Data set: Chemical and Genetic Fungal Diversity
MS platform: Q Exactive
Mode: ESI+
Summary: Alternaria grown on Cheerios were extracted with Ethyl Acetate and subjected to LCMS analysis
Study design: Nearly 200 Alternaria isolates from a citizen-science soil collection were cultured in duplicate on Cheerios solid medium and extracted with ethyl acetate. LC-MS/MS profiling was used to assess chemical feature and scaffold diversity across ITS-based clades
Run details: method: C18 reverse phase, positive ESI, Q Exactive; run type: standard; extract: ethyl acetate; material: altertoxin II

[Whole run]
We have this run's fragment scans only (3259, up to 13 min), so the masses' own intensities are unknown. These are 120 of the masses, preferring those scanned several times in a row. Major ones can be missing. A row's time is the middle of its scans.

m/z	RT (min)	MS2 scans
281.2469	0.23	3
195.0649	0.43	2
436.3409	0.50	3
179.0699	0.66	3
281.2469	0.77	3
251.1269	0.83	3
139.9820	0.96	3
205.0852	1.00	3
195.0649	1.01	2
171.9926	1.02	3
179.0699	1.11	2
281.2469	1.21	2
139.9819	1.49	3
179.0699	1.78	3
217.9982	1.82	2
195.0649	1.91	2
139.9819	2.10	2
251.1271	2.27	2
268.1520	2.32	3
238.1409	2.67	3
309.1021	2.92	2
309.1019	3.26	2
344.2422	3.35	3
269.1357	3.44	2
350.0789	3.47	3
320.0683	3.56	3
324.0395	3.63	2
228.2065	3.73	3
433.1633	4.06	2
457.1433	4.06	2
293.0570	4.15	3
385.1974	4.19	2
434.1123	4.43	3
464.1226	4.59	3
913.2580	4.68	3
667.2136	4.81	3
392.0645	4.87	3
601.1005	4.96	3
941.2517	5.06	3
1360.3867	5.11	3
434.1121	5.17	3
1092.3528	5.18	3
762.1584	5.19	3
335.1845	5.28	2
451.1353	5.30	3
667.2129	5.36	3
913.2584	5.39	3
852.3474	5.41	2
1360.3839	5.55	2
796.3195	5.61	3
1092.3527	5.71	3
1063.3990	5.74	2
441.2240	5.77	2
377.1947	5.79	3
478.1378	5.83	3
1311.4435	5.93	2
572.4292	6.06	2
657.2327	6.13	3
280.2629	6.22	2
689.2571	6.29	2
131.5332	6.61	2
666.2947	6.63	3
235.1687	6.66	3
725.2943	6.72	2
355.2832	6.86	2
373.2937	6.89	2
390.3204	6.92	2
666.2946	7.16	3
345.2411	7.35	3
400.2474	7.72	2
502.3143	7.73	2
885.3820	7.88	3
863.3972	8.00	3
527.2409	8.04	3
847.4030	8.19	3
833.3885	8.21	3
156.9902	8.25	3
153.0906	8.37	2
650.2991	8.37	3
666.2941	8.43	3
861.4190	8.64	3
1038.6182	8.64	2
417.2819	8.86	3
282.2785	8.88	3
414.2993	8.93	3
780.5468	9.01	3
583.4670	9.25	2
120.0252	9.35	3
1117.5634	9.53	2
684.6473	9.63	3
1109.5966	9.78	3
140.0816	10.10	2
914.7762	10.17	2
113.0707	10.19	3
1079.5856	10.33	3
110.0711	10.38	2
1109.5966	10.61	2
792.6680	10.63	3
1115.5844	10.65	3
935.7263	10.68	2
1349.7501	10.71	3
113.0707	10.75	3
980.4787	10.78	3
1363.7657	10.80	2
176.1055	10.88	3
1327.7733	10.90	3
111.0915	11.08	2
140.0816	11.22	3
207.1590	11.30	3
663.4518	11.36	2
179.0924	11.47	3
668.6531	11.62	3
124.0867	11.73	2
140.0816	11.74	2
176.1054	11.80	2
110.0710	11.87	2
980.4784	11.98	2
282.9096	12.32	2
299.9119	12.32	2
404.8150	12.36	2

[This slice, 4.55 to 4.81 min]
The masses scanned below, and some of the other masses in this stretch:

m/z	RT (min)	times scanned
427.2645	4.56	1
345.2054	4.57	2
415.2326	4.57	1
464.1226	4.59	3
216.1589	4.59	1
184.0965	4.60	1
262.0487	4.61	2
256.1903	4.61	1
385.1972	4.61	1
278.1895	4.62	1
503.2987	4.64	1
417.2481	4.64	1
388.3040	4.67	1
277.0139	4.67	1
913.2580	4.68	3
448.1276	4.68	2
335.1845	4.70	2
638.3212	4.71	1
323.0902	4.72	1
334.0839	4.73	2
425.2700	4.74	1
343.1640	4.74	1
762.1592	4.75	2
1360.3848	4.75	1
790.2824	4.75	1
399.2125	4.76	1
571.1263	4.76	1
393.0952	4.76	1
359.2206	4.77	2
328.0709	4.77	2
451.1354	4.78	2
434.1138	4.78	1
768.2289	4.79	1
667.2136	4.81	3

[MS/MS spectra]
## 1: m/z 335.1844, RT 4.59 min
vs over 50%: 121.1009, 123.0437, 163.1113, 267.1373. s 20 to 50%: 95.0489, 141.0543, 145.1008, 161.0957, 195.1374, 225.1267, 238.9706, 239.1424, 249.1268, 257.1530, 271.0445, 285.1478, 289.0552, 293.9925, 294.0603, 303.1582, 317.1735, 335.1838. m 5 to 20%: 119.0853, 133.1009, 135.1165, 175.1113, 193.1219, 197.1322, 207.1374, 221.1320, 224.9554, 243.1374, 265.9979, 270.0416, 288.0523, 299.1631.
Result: C19H27O5+; most likely C19H26O5 as [M+H]+. No structure assigned.
Possible structures for C19H26O5 [M+H]+ (probability): 0.18 Methyl nortricycloalternarate, COC(=O)CCC(C)C1=CCC2(C)OC3=C(CC12)C(=O)CCC3O; 0.03 COC(=O)CCC(C)C1=CCC2(C)OC3=C(CC12)C(=O)C(O)CC3 (in silico); 0.79 not listed
Peaks: m/z 95.0489 C6H7O+; m/z 119.0853 C9H11+; m/z 121.1009 C9H13+; m/z 123.0437 C7H7O2+; m/z 133.1009 C10H13+; m/z 135.1165 C10H15+; m/z 141.0543 C7H9O3+ loss of C12H18O2; m/z 145.1008 C11H13+ loss of C8H14O5; m/z 161.0957 C11H13O+ loss of C8H14O4; m/z 163.1113 C11H15O+ loss of C8H12O4; m/z 175.1113 C12H15O+ loss of C7H12O4; m/z 193.1219 C12H17O2+ loss of C7H10O3; m/z 195.1374 C12H19O2+ loss of C7H8O3; m/z 197.1322 C15H17+ loss of C4H10O5; m/z 207.1374 C13H19O2+ loss of C6H8O3; m/z 221.1320 C17H17+; m/z 225.1267 C16H17O+; m/z 239.1424 C17H19O+; m/z 243.1374 C16H19O2+ loss of C3H8O3; m/z 249.1268 C18H17O+; m/z 257.1530 C17H21O2+ loss of C2H6O3; m/z 267.1373 C18H19O2+; m/z 285.1478 C18H21O3+; m/z 299.1631 C19H23O3+ loss of 2 H2O; m/z 303.1582 C18H23O4+ loss of CH4O; m/z 317.1735 C19H25O4+ loss of H2O; m/z 335.1838 C19H27O5+ precursor

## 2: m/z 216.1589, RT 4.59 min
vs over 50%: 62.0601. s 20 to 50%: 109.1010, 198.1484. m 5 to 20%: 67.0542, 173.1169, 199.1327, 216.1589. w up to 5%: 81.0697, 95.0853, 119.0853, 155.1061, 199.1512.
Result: C11H22NO3+; most likely C11H21NO3 as [M+H]+. No structure assigned. Likely class: Organonitrogen compounds.
Possible structures for C11H21NO3 [M+H]+ (probability): 0.11 O=CCCCCCCCC(=O)NCCO (in silico); 0.07 CC(=O)CCCCCCC(=O)NCCO (in silico); 0.82 not listed
Peaks: m/z 62.0601 C2H8NO+ loss of C9H14O2; m/z 67.0542 C5H7+ loss of C6H15NO3; m/z 109.1010 C8H13+ loss of C3H9NO3; m/z 173.1169 C9H17O3+ loss of C2H5N; m/z 198.1484 C11H20NO2+ loss of H2O; m/z 199.1327 C11H19O3+ loss of NH3; m/z 216.1589 C11H22NO3+ precursor

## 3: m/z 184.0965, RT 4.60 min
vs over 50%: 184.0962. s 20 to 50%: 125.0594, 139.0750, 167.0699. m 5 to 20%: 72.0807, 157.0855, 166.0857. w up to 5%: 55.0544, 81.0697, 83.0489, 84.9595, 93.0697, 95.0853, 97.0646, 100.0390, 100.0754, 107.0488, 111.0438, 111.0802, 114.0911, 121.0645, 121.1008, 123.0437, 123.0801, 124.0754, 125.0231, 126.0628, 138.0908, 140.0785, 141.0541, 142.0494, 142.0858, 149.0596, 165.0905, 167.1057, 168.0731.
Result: C9H14NO3+; most likely C9H13NO3 as [M+H]+. No structure assigned.
Possible structures for C9H13NO3 [M+H]+ (probability): 0.15 3-Aipta, CC(=O)C1=C(O)C(C(C)C)NC1=O; 0.85 not listed
Peaks: m/z 72.0807 C4H10N+ loss of C5H4O3; m/z 81.0697 C6H9+ loss of C3H5NO3; m/z 83.0489 C5H7O+ loss of C4H7NO2; m/z 93.0697 C7H9+ loss of C2H5NO3; m/z 97.0646 C6H9O+ loss of C3H5NO2; m/z 100.0754 C5H10NO+ loss of C4H4O2; m/z 111.0438 C6H7O2+ loss of C3H7NO; m/z 111.0802 C7H11O+ loss of C2H3NO2; m/z 121.0645 C8H9O+ loss of CH5NO2; m/z 123.0437 C7H7O2+ loss of C2H7NO; m/z 124.0754 C7H10NO+ loss of C2H4O2; m/z 125.0231 C6H5O3+ loss of C3H9N; m/z 125.0594 C7H9O2+ loss of C2H5NO; m/z 139.0750 C8H11O2+ loss of CH3NO; m/z 142.0494 C6H8NO3+ loss of C3H6; m/z 142.0858 C7H12NO2+ loss of C2H2O; m/z 157.0855 C8H13O3+ loss of HCN; m/z 166.0857 C9H12NO2+ loss of H2O; m/z 167.0699 C9H11O3+ loss of NH3; m/z 184.0962 C9H14NO3+ precursor

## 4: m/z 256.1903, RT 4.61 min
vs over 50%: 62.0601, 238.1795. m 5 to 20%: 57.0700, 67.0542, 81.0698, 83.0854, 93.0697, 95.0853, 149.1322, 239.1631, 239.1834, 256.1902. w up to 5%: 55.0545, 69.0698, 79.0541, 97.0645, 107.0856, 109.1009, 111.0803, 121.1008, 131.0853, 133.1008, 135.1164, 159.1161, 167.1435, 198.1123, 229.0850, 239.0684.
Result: A weak lead: NAE 12:2;O, C14H25NO3, [M+H]+.
Peaks: m/z 57.0700 C4H9+ loss of C10H17NO3; m/z 62.0601 C2H8NO+ loss of C12H18O2; m/z 67.0542 C5H7+ loss of C9H19NO3; m/z 69.0698 C5H9+ loss of C9H17NO3; m/z 81.0698 C6H9+ loss of C8H17NO3; m/z 83.0854 C6H11+ loss of C8H15NO3; m/z 93.0697 C7H9+ loss of C7H17NO3; m/z 95.0853 C7H11+ loss of C7H15NO3; m/z 107.0856 C8H11+ loss of C6H15NO3; m/z 149.1322 C11H17+ loss of C3H9NO3; m/z 238.1795 C14H24NO2+ loss of H2O; m/z 239.1631 C14H23O3+ loss of NH3; m/z 256.1902 C14H26NO3+ precursor

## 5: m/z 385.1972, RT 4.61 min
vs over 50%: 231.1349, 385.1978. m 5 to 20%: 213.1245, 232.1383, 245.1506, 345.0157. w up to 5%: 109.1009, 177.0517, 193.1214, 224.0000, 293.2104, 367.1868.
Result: C21H30NaO5+; most likely C21H30O5 as [M+Na]+. No structure assigned.
Peaks: m/z 177.0517 C8H10NaO3+; m/z 213.1245 C13H18NaO+ loss of C8H12O4; m/z 231.1349 C13H20NaO2+ loss of C8H10O3; m/z 245.1506 C14H22NaO2+ loss of C7H8O3; m/z 385.1978 C21H30NaO5+ precursor

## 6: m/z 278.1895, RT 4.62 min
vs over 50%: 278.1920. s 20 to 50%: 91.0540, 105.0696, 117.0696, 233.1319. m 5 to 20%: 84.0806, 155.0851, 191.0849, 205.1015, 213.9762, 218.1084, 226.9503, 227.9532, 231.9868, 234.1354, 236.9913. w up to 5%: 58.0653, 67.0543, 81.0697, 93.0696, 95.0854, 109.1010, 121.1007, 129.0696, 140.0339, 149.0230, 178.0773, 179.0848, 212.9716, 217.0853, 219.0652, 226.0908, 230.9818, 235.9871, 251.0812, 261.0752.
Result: Tentative formulas, best first: C20H24N+, score 0.71. Top candidate: [M+H]+ of C20H23N. If C20H24N+: assigned ions: 233.1319 C18H17+, 205.1015 C16H13+, 191.0849 C15H11+, 179.0848 C14H11+, 155.0851 C12H11+, 129.0696 C10H9+, 121.1007 C9H13+, 117.0696 C9H9+, 109.1010 C8H13+, 105.0696 C8H9+, 95.0854 C7H11+, 93.0696 C7H9+, 91.0540 C7H7+, 84.0806 C5H10N+, 81.0697 C6H9+, 67.0543 C5H7+, 58.0653 C3H8N+. Precursor loses C2H7N to 233.1319.

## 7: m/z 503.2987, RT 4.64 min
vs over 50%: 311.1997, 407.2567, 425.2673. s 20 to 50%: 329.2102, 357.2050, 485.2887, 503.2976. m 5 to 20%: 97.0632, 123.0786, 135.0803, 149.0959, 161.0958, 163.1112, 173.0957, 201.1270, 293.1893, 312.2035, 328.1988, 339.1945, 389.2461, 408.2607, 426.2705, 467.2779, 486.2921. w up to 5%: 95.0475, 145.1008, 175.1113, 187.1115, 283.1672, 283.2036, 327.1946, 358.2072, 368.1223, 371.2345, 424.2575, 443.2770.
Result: Ion formula C29H43O7+; adduct and structure open.
Peaks: m/z 135.0803 C9H11O+; m/z 149.0959 C10H13O+; m/z 161.0958 C11H13O+; m/z 163.1112 C11H15O+; m/z 173.0957 C12H13O+; m/z 187.1115 C13H15O+; m/z 201.1270 C14H17O+; m/z 293.1893 C21H25O+; m/z 311.1997 C21H27O2+ loss of C8H16O5; m/z 329.2102 C21H29O3+ loss of C8H14O4; m/z 339.1945 C22H27O3+ loss of C7H16O4; m/z 357.2050 C22H29O4+ loss of C7H14O3; m/z 389.2461 C27H33O2+; m/z 407.2567 C27H35O3+; m/z 425.2673 C27H37O4+ loss of C2H6O3; m/z 443.2770 C27H39O5+ loss of C2H4O2; m/z 467.2779 C29H39O5+ loss of 2 H2O; m/z 485.2887 C29H41O6+ loss of H2O; m/z 503.2976 C29H43O7+ precursor

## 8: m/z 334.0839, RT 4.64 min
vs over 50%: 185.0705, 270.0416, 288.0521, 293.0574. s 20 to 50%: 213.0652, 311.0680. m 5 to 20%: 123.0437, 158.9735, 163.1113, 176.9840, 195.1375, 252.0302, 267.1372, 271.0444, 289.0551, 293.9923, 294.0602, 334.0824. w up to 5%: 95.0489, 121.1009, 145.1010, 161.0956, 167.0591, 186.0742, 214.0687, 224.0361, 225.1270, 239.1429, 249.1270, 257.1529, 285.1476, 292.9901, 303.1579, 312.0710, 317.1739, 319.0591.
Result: Reads as metal adduct ion.

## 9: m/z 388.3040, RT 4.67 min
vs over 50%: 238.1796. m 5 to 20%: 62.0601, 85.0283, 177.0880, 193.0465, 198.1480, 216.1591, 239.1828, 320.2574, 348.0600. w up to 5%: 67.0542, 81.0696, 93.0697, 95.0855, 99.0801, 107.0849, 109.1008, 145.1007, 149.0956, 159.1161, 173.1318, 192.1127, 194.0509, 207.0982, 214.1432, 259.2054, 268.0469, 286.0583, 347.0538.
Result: Small ions: 85.0283 C4H5O2+, 62.0601 C2H8NO+.

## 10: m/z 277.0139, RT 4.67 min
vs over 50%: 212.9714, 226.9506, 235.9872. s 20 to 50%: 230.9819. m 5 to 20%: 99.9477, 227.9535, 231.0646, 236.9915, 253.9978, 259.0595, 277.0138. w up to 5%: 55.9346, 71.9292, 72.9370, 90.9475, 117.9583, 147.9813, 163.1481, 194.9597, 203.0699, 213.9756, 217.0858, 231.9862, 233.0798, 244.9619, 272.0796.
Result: Reads as inorganic or metal-containing ion.

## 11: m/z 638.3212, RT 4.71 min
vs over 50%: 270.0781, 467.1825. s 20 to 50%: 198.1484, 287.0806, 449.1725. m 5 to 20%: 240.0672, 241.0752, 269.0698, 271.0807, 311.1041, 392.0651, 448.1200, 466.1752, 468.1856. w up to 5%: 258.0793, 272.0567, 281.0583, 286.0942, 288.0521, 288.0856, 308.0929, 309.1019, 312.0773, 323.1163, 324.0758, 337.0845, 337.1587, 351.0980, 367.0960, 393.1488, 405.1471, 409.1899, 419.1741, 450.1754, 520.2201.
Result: Ion C36H41FN7O3+; neutral C36H40FN7O3, RDBE 20; structure open.
Peaks: m/z 198.1484 C11H20NO2+; m/z 240.0672 C12H7FN5+; m/z 241.0752 C17H9N2+; m/z 270.0781 C13H9FN5O+; m/z 287.0806 C18H11N2O2+; m/z 466.1752 C26H22N6O3+•; m/z 467.1825 C26H23N6O3+ loss of C10H18FN

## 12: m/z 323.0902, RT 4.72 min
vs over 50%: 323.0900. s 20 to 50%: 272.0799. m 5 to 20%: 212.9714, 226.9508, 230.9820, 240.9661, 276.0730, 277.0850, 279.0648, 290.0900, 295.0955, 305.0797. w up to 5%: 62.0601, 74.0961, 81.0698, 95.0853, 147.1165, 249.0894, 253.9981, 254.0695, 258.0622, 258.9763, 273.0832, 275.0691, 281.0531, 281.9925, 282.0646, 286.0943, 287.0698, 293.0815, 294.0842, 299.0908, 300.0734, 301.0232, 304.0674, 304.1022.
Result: Precursor loses H2O to 305.0797, CO to 295.0955, CH2O2 to 277.0850. Small ions: 95.0853 C7H11+, 81.0698 C6H9+, 74.0961 C4H12N+, 62.0601 C2H8NO+.

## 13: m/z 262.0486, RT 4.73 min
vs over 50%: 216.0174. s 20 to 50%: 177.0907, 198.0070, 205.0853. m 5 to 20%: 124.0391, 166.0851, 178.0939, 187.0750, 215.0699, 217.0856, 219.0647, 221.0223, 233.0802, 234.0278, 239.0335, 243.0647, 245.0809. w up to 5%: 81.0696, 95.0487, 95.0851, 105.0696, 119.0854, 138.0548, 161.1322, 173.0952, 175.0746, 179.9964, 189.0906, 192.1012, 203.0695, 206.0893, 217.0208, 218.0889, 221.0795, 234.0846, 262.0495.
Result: Probably not a sample metabolite as such: calcium adduct ion, CaC7H15N4O2Cl+.

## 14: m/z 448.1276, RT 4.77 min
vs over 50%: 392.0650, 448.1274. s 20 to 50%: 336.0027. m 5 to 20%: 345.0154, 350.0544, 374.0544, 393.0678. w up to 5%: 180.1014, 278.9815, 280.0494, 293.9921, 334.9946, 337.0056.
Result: Reads as metal adduct ion.

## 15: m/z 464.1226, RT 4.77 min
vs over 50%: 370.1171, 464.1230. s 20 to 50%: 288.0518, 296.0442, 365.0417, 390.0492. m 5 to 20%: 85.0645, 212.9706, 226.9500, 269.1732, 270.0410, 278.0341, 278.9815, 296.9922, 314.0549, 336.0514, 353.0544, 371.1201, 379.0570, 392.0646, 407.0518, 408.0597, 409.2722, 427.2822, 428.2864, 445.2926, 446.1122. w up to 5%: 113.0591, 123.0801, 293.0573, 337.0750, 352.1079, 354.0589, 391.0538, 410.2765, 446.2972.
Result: Tentative formulas, best first: C18H28NO9P2+, score 0.46. Precursor loses C4H8 to 408.0597. Small ions: 85.0645 C5H9O+.

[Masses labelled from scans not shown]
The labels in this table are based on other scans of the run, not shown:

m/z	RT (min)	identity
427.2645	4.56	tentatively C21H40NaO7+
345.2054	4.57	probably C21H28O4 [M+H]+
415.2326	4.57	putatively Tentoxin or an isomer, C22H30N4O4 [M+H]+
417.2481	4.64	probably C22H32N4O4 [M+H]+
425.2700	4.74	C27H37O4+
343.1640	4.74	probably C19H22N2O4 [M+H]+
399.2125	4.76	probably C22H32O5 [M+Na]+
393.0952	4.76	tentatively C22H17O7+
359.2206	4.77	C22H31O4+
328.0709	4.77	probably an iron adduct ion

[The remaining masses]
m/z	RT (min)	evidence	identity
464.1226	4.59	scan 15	unassigned
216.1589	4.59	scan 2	probably C11H21NO3 [M+H]+
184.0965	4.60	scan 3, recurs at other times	probably C9H13NO3 [M+H]+ (perhaps background, or a peak's tail)
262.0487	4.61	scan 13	probably a calcium adduct ion
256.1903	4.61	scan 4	tentatively NAE 12:2;O, C14H25NO3 [M+H]+
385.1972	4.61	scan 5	probably C21H30O5 [M+Na]+
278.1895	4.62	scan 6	unassigned
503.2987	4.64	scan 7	C29H43O7+
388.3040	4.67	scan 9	unassigned
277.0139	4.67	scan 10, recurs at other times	probably an inorganic or metal-containing ion (perhaps background, or a peak's tail)
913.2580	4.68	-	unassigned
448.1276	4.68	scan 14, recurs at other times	probably a metal adduct ion (perhaps background, or a peak's tail)
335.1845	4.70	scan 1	probably C19H26O5 [M+H]+
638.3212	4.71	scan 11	C36H41FN7O3+
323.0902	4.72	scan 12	unassigned
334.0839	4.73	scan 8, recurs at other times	probably a metal adduct ion (perhaps background, or a peak's tail)
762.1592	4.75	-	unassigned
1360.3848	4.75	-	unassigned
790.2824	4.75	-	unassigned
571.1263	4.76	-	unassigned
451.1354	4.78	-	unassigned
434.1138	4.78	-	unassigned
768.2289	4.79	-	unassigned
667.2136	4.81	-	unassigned